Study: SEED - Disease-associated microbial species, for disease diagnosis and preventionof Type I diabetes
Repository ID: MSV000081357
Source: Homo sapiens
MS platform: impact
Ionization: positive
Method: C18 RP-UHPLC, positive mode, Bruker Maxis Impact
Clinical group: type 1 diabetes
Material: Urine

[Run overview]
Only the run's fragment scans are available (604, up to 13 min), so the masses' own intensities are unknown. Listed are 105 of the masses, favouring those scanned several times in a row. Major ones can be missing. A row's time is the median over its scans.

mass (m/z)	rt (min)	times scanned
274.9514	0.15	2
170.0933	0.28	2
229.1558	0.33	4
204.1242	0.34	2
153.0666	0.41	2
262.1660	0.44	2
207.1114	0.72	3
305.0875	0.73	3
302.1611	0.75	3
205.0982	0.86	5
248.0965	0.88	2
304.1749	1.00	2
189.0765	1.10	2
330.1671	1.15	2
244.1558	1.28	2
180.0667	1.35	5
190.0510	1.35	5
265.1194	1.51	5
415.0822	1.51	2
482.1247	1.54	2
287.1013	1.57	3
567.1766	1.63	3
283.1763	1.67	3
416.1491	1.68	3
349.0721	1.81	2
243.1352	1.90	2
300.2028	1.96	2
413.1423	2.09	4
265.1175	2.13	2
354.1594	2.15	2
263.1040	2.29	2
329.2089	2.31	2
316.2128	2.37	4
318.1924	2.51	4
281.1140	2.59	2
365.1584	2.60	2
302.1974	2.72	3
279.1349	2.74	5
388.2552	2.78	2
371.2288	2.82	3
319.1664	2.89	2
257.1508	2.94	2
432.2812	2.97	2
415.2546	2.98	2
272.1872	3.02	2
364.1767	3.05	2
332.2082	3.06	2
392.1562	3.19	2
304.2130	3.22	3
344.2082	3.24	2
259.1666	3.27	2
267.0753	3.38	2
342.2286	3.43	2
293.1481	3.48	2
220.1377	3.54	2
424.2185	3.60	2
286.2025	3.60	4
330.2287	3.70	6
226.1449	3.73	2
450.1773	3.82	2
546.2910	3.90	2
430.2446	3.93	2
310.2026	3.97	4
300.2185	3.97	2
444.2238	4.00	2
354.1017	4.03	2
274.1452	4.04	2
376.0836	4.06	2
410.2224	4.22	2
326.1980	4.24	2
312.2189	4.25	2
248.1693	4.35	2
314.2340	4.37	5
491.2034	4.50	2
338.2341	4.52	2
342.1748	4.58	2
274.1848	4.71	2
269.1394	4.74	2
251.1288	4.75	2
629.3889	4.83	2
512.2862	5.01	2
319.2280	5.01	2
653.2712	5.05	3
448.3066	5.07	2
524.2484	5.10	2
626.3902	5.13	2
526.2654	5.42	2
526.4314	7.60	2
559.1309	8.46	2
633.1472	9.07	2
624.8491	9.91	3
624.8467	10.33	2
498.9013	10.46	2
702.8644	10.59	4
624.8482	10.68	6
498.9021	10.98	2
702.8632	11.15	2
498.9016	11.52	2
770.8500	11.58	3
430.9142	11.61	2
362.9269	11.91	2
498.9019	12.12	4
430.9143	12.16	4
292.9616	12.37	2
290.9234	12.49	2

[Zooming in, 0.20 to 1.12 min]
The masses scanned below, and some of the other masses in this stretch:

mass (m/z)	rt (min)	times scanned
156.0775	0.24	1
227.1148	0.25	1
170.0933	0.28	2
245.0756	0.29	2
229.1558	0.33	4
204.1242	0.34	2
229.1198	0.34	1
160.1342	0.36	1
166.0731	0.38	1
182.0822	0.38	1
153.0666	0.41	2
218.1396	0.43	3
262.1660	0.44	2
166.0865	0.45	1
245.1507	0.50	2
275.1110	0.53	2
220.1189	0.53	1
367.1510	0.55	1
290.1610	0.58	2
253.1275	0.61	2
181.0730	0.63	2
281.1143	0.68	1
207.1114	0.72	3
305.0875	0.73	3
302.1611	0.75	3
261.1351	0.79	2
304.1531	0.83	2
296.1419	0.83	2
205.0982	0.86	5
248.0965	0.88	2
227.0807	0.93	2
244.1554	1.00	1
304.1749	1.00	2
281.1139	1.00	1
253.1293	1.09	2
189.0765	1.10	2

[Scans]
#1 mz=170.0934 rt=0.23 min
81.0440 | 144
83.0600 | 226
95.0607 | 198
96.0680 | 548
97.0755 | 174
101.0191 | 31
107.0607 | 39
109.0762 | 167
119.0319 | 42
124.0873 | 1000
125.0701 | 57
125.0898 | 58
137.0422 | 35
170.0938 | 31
Neutral formula C7H11N3O2 ([M+H]+); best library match 1-Methyl-L-histidine, SMILES NC(Cc1cn(C)cn1)C(=O)O. Could also be alpha-Methylhistidine (CC(N)(Cc1c[nH]cn1)C(=O)O). (Carboxylic acids and derivatives).
Peak assignments: 83.0600 C4H7N2+ loss of C3H5NO2; 95.0607 C5H7N2+ loss of C2H5NO2; 97.0755 C5H9N2+ loss of C2H3NO2; 107.0607 C6H7N2+ loss of CH5NO2; 109.0762 C6H9N2+ loss of CH3NO2; 124.0873 C6H10N3+ loss of CH2O2; 170.0938 C7H12N3O2+ (precursor)

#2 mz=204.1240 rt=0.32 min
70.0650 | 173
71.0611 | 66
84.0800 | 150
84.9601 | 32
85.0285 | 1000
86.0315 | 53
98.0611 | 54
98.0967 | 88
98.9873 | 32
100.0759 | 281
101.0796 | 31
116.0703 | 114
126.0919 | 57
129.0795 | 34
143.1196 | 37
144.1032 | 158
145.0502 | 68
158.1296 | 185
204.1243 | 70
Composition C9H18NO4+; not identified further.
Peak assignments: 70.0650 C4H8N+; 85.0285 C4H5O2+; 98.0611 C5H8NO+; 98.0967 C6H12N+; 100.0759 C5H10NO+; 116.0703 C5H10NO2+ loss of C4H8O2; 126.0919 C7H12NO+ loss of C2H6O3; 144.1032 C7H14NO2+ loss of C2H4O2; 145.0502 C6H9O4+ loss of C3H9N; 204.1243 C9H18NO4+ (precursor)

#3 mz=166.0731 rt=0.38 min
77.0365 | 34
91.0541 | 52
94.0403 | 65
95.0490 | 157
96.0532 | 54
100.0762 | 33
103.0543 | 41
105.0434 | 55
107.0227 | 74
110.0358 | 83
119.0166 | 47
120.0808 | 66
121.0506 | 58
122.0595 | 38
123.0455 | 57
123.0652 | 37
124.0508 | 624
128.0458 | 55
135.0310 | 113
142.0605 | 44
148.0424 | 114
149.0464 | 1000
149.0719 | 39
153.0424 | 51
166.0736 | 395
Ion C6H8N5O+, likely [M+H]+ of C6H7N5O; structure open. Class: Imidazopyrimidines.
Peak assignments: 94.0403 C4H4N3+ loss of C2H4N2O; 110.0358 C4H4N3O+ loss of C2H4N2; 121.0506 C5H5N4+ loss of CH3NO; 124.0508 C5H6N3O+ loss of CH2N2; 135.0310 C5H3N4O+ loss of CH5N; 149.0464 C6H5N4O+ loss of NH3; 166.0736 C6H8N5O+ (precursor)
Ranked candidates for C6H7N5O [M+H]+: 7-MeG, Cn1cnc2nc(N)nc(O)c21 34%; 1-Methylguanine, Cn1c(N)nc2nc[nH]c2c1=O 5%; none of these 61%

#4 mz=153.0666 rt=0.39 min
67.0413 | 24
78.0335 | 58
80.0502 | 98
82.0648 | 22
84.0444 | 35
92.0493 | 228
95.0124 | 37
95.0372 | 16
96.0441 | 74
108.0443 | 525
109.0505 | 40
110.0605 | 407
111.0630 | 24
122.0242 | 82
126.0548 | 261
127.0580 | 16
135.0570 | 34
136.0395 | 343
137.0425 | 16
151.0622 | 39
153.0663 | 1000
[M+H]+ of C7H8N2O2. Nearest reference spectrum N1-Methyl-2-pyridone-5-carboxamide, Cn1cc(C(=N)O)ccc1=O; the fit is partial, so an isomer is as likely. Compound class: Organoheterocyclic compounds > Pyridines and derivatives.
Peak assignments: 78.0335 C5H4N+ loss of C2H5NO2; 80.0502 C5H6N+ loss of C2H3NO2; 82.0648 C5H8N+ loss of C2HNO2; 84.0444 C4H6NO+ loss of C3H3NO; 92.0493 C6H6N+ loss of CH3NO2; 108.0443 C6H6NO+ loss of CH3NO; 110.0605 C6H8NO+ loss of HNCO; 122.0242 C6H4NO2+ loss of CH5N; 136.0395 C7H6NO2+ loss of NH3

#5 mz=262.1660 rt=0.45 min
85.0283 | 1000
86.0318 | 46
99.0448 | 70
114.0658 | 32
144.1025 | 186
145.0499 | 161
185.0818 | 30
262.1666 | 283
[M+H]+ of CAR 5:0;O, C12H23NO5 (rule-based lipid annotation).
Peak assignments: 85.0283 C4H5O2+; 99.0448 C5H7O2+; 144.1025 C7H14NO2+; 145.0499 C6H9O4+; 262.1666 C12H24NO5+ (precursor)

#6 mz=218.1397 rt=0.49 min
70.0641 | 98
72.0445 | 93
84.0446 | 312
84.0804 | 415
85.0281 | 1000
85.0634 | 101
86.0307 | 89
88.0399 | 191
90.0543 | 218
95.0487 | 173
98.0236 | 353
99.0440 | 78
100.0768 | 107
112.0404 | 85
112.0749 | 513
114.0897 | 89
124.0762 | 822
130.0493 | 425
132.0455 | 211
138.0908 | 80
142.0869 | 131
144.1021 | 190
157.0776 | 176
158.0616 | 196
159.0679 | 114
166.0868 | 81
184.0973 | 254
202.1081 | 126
Composition C10H20NO4+; not identified further.
Peak assignments: 72.0445 C3H6NO+; 84.0446 C4H6NO+; 84.0804 C5H10N+; 85.0281 C4H5O2+; 88.0399 C3H6NO2+; 90.0543 C3H8NO2+; 95.0487 C6H7O+; 98.0236 C4H4NO2+; 99.0440 C5H7O2+; 100.0768 C5H10NO+; 112.0404 C5H6NO2+; 124.0762 C7H10NO+; 138.0908 C8H12NO+; 142.0869 C7H12NO2+ loss of C3H8O2; 144.1021 C7H14NO2+ loss of C3H6O2; 166.0868 C9H12NO2+; 184.0973 C9H14NO3+; 202.1081 C9H16NO4+ loss of CH4

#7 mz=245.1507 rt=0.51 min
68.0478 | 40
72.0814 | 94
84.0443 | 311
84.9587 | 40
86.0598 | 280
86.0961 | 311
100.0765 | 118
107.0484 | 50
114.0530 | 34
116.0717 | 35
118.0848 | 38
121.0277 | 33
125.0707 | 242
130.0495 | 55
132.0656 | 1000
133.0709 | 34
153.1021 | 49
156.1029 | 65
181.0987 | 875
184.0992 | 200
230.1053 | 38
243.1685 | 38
Ion C11H21N2O4+, likely [M+H]+ of C11H20N2O4; structure open. Class: Carboxylic acids and derivatives.
Peak assignments: 72.0814 C4H10N+; 84.0443 C4H6NO+; 86.0598 C4H8NO+; 86.0961 C5H12N+; 100.0765 C5H10NO+; 125.0707 C6H9N2O+; 130.0495 C5H8NO3+; 132.0656 C5H10NO3+; 153.1021 C8H13N2O+ loss of C3H8O3; 156.1029 C8H14NO2+ loss of C3H7NO2; 181.0987 C9H13N2O2+
Ranked candidates for C11H20N2O4 [M+H]+: isoleucyl-hydroxyproline, CCC(C)C(N)C(=O)N1CC(O)CC1C(=O)O 15%; CC(C)CC(N)C(=O)N1CC(O)CC1C(=O)O 11%; none of these 74%

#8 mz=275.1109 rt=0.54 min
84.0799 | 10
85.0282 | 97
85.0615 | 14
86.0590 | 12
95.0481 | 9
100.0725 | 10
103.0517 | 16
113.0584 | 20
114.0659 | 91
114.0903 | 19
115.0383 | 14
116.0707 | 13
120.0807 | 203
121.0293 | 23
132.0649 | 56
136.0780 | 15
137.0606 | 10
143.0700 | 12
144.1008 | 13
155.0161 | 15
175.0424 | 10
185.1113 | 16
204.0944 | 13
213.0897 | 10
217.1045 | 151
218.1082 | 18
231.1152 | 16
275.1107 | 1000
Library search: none. No confident formula. Fragments with one fitting formula: 120.0807 C8H10N+, 116.0707 C5H10NO2+, 85.0282 C4H5O2+. Often a marker: 120.0807 (phenylalanine immonium); isomers are possible.

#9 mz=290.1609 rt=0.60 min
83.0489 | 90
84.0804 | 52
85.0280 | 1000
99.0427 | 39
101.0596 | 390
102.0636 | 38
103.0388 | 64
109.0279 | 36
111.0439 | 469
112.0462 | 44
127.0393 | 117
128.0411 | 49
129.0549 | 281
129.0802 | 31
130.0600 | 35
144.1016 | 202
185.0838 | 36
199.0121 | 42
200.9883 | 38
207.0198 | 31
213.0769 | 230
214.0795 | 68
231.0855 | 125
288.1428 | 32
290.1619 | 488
[M+H]+ of CAR 6:1;O2, C13H23NO6 (rule-based lipid annotation).
Peak assignments: 83.0489 C5H7O+; 84.0804 C5H10N+; 85.0280 C4H5O2+; 101.0596 C5H9O2+; 103.0388 C4H7O3+; 111.0439 C6H7O2+; 127.0393 C6H7O3+; 129.0549 C6H9O3+; 144.1016 C7H14NO2+; 213.0769 C10H13O5+; 290.1619 C13H24NO6+ (precursor)

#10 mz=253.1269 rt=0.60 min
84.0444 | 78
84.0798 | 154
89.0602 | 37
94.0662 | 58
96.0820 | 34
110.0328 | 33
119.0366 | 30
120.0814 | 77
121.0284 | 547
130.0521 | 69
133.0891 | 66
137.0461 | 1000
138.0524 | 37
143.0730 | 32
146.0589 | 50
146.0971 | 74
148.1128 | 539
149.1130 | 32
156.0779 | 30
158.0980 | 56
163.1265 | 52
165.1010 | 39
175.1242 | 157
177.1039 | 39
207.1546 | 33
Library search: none. No confident formula. Fragments with one fitting formula: 84.0444 C4H6NO+.

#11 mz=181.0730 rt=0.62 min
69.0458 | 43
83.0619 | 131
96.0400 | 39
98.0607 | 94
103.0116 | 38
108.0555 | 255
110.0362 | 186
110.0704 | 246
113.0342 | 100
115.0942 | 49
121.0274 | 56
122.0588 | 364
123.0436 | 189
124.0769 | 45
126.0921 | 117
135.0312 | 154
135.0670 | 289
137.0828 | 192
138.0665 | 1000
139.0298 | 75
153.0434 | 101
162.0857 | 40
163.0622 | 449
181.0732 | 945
Level 3: C7H8N4O2 | [M+H]+ | Theobromine or isomer | Cn1cnc2c1c(=O)[nH]c(=O)n2C. Belongs to Imidazopyrimidines.
Peak assignments: 69.0458 C3H5N2+; 108.0555 C5H6N3+ loss of C2H3NO2; 113.0342 C4H5N2O2+ loss of C3H4N2; 122.0588 C5H6N4+•; 135.0670 C6H7N4+ loss of CH2O2; 137.0828 C6H9N4+ loss of CO2; 138.0665 C6H8N3O+ loss of HNCO; 163.0622 C7H7N4O+ loss of H2O; 181.0732 C7H9N4O2+ (precursor)

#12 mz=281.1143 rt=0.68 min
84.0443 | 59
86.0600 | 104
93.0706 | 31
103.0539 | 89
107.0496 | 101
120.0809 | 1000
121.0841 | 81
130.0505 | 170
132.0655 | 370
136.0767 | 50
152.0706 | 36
Ion C13H17N2O5+, likely [M+H]+ of C13H16N2O5; structure open. Class: Carboxylic acids and derivatives.
Peak assignments: 84.0443 C4H6NO+; 86.0600 C4H8NO+; 103.0539 C8H7+; 107.0496 C7H7O+; 120.0809 C8H10N+; 130.0505 C5H8NO3+; 132.0655 C5H10NO3+; 136.0767 C8H10NO+
Ranked candidates for C13H16N2O5 [M+H]+: 3-hydroxyphenylacetoylglutamine, NC(=O)CCC(NC(=O)Cc1cccc(O)c1)C(=O)O 7%; NC(=O)CCC(NC(=O)Cc1ccc(O)cc1)C(=O)O (in silico) 4%; none of these 89%

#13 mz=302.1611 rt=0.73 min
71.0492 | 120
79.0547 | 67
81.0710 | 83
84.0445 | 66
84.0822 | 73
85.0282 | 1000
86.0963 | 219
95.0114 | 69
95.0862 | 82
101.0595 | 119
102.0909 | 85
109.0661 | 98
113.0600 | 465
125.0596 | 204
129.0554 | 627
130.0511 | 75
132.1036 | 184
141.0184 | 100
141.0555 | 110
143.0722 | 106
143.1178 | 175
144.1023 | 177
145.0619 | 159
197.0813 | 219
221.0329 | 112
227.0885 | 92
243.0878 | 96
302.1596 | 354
CAR 7:2;O2, C14H23NO6, [M+H]+; acylcarnitine by its class-specific fragments.
Peak assignments: 71.0492 C4H7O+; 79.0547 C6H7+; 81.0710 C6H9+; 84.0445 C4H6NO+; 85.0282 C4H5O2+; 86.0963 C5H12N+; 95.0862 C7H11+; 101.0595 C5H9O2+; 102.0909 C5H12NO+; 109.0661 C7H9O+; 113.0600 C6H9O2+; 125.0596 C7H9O2+; 129.0554 C6H9O3+; 130.0511 C5H8NO3+; 141.0184 C6H5O4+; 141.0555 C7H9O3+; 144.1023 C7H14NO2+; 197.0813 C10H13O4+; 243.0878 C11H15O6+ loss of C3H9N; 302.1596 C14H24NO6+ (precursor)

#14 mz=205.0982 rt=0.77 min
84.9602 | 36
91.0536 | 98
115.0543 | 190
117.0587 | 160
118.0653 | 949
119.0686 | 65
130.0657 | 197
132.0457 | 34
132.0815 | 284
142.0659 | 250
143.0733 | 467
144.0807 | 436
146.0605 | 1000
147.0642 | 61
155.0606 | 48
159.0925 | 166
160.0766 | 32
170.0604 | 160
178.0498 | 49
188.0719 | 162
Neutral formula C11H12N2O2 ([M+H]+); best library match Tryptophan, SMILES NC(Cc1c[nH]c2ccccc12)C(=O)O. Compound class: Organoheterocyclic compounds / Indoles and derivatives.
Peak assignments: 91.0536 C7H7+; 115.0543 C9H7+ loss of C2H6N2O2; 118.0653 C8H8N+ from *c1c[nH]c2ccccc12; 130.0657 C9H8N+ indolylmethyl (quinolinium); 132.0815 C9H10N+ from *Cc1c[nH]c2ccccc12; 142.0659 C10H8N+ loss of CH5NO2; 143.0733 C10H9N+•; 144.0807 C10H10N+ loss of CH3NO2; 146.0605 C9H8NO+ loss of C2H5NO; 159.0925 C10H11N2+ tryptophan immonium; 170.0604 C11H8NO+ loss of H2O + NH3; 188.0719 C11H10NO2+ loss of NH3

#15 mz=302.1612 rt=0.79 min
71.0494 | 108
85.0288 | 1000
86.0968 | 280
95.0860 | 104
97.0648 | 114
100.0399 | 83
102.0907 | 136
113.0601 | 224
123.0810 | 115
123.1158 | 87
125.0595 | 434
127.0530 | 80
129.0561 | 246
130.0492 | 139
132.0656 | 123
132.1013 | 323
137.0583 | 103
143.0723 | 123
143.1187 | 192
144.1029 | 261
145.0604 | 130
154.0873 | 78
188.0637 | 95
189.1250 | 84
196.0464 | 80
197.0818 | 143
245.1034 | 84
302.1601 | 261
Lipid: CAR 7:2;O2 (C14H23NO6, [M+H]+).
Peak assignments: 71.0494 C4H7O+; 85.0288 C4H5O2+; 86.0968 C5H12N+; 95.0860 C7H11+; 97.0648 C6H9O+; 100.0399 C4H6NO2+; 113.0601 C6H9O2+; 123.0810 C8H11O+; 125.0595 C7H9O2+; 132.0656 C5H10NO3+; 144.1029 C7H14NO2+; 154.0873 C8H12NO2+; 197.0818 C10H13O4+; 245.1034 C11H17O6+ loss of C3H7N; 302.1601 C14H24NO6+ (precursor)

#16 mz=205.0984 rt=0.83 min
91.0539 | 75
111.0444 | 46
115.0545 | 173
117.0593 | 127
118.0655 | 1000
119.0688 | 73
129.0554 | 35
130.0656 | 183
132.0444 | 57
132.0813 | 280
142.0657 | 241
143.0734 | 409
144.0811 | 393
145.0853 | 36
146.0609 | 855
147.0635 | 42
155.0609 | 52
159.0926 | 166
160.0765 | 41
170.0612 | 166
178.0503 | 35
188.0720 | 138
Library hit: Tryptophan; C11H12N2O2; [M+H]+; NC(Cc1c[nH]c2ccccc12)C(=O)O. Class: Organoheterocyclic compounds / Indoles and derivatives.
Peak assignments: 91.0539 C7H7+; 115.0545 C9H7+ loss of C2H6N2O2; 118.0655 C8H8N+ from *c1c[nH]c2ccccc12; 130.0656 C9H8N+ indolylmethyl (quinolinium); 132.0813 C9H10N+ from *Cc1c[nH]c2ccccc12; 142.0657 C10H8N+ loss of CH5NO2; 143.0734 C10H9N+•; 144.0811 C10H10N+ loss of CH3NO2; 146.0609 C9H8NO+ loss of C2H5NO; 159.0926 C10H11N2+ tryptophan immonium; 170.0612 C11H8NO+ loss of H2O + NH3; 188.0720 C11H10NO2+ loss of NH3

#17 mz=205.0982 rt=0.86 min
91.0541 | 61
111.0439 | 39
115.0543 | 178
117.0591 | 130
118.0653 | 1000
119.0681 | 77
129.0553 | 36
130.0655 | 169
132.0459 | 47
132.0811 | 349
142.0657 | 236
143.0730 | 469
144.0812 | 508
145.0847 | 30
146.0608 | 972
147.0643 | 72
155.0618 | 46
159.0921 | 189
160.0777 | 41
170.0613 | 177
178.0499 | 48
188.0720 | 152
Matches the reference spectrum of Tryptophan. Formula C11H12N2O2, ion [M+H]+, structure c12ccccc1[nH]cc2CC(N)C(=O)O. Compound class: Organoheterocyclic compounds > Indoles and derivatives.
Peak assignments: 91.0541 C7H7+; 115.0543 C9H7+ loss of C2H6N2O2; 118.0653 C8H8N+ from *c1c[nH]c2ccccc12; 130.0655 C9H8N+ indolylmethyl (quinolinium); 132.0811 C9H10N+ from *Cc1c[nH]c2ccccc12; 142.0657 C10H8N+ loss of CH5NO2; 143.0730 C10H9N+•; 144.0812 C10H10N+ loss of CH3NO2; 146.0608 C9H8NO+ loss of C2H5NO; 159.0921 C10H11N2+ tryptophan immonium; 170.0613 C11H8NO+ loss of H2O + NH3; 188.0720 C11H10NO2+ loss of NH3

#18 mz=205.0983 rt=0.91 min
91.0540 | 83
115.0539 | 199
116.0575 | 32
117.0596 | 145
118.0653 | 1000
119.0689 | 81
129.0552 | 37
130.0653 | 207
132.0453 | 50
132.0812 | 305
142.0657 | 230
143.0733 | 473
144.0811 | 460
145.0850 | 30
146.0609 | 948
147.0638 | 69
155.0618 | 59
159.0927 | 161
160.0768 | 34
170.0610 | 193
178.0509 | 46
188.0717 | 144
Neutral formula C11H12N2O2 ([M+H]+); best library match Tryptophan, SMILES NC(Cc1c[nH]c2ccccc12)C(=O)O. Compound class: Organoheterocyclic compounds > Indoles and derivatives.
Peak assignments: 91.0540 C7H7+; 115.0539 C9H7+ loss of C2H6N2O2; 118.0653 C8H8N+ from *c1c[nH]c2ccccc12; 130.0653 C9H8N+ indolylmethyl (quinolinium); 132.0812 C9H10N+ from *Cc1c[nH]c2ccccc12; 142.0657 C10H8N+ loss of CH5NO2; 143.0733 C10H9N+•; 144.0811 C10H10N+ loss of CH3NO2; 146.0609 C9H8NO+ loss of C2H5NO; 159.0927 C10H11N2+ tryptophan immonium; 170.0610 C11H8NO+ loss of H2O + NH3; 188.0717 C11H10NO2+ loss of NH3

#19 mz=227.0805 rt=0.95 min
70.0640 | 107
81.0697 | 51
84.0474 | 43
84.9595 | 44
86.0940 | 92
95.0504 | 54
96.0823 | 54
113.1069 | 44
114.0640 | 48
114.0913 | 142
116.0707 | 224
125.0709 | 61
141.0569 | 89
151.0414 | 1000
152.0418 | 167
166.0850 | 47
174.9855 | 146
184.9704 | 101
Elutes with scan 14, and the two masses fit one molecule, C11H12N2O2, as [M+H]+ there and [M+Na]+ here. So this ion is probably C11H12N2NaO2+.
Peak assignments: 81.0697 C6H9+; 95.0504 C6H7O+; 116.0707 C5H10NO2+; 125.0709 C6H9N2O+

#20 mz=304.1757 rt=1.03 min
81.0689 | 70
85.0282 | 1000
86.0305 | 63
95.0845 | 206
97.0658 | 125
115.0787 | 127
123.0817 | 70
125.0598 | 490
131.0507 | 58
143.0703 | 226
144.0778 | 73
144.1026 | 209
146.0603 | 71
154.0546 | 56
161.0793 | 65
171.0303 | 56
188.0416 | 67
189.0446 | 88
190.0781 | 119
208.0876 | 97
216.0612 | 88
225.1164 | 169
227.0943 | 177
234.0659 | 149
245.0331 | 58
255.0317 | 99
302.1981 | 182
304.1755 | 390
Level 3: CAR 7:1;O2 | C14H25NO6 | [M+H]+. Only the carbons, unsaturation and extra oxygens of the chain are known.
Peak assignments: 85.0282 C4H5O2+; 97.0658 C6H9O+; 123.0817 C8H11O+; 125.0598 C7H9O2+; 143.0703 C7H11O3+; 144.1026 C7H14NO2+; 146.0603 C9H8NO+; 304.1755 C14H26NO6+ (precursor)

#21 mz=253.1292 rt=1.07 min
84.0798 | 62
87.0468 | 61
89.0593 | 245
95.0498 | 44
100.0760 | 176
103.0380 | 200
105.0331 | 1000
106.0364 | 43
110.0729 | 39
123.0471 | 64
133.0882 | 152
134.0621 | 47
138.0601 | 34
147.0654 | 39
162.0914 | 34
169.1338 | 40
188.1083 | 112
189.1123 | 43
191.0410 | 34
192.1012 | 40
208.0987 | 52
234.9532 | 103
Tentative composition C10H21O7+.
Peak assignments: 89.0593 C4H9O2+; 95.0498 C6H7O+; 105.0331 C7H5O+
Ranked candidates for C10H20O7 [M+H]+: O=C(CO)OCCOCCOCCOCCO 16%; none of these 84%

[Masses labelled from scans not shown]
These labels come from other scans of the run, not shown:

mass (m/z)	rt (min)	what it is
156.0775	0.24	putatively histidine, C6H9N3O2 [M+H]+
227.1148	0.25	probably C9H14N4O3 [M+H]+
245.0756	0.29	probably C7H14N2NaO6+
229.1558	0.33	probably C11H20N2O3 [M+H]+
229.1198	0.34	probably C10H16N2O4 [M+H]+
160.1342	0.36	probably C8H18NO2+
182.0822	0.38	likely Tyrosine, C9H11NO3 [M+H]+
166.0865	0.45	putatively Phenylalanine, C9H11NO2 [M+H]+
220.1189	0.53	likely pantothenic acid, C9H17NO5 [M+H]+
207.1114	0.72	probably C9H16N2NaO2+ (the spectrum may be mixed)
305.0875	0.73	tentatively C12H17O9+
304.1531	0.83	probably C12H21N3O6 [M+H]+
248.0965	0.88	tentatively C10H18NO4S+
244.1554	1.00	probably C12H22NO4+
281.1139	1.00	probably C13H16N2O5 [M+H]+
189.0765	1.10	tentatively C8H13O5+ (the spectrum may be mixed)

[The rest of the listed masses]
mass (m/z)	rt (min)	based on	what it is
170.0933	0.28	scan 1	putatively 1-Methyl-L-histidine or an isomer, C7H11N3O2 [M+H]+
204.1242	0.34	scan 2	C9H18NO4+
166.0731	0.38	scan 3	probably C6H7N5O [M+H]+
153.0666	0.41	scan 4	tentatively N1-Methyl-2-pyridone-5-carboxamide or an isomer, C7H8N2O2 [M+H]+
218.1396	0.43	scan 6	C10H20NO4+
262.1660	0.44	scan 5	CAR 5:0;O, C12H23NO5 [M+H]+
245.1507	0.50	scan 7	probably C11H20N2O4 [M+H]+
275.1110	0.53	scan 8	no label
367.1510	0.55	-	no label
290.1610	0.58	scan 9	CAR 6:1;O2, C13H23NO6 [M+H]+
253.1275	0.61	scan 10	no label
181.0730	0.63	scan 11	tentatively Theobromine or an isomer, C7H8N4O2 [M+H]+
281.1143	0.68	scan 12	probably C13H16N2O5 [M+H]+
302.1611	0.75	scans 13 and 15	CAR 7:2;O2, C14H23NO6 [M+H]+
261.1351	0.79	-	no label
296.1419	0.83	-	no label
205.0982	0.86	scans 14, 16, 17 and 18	putatively Tryptophan, C11H12N2O2 [M+H]+
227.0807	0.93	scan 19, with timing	probably [M+Na]+ of the molecule that gives 205.0982 (putatively Tryptophan)
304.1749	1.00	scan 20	CAR 7:1;O2, C14H25NO6 [M+H]+
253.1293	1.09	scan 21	tentatively C10H21O7+

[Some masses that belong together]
- At 0.86 min, 2 masses probably come from one molecule, putatively Tryptophan (C11H12N2O2): 205.0982 [M+H]+ and 227.0807 [M+Na]+.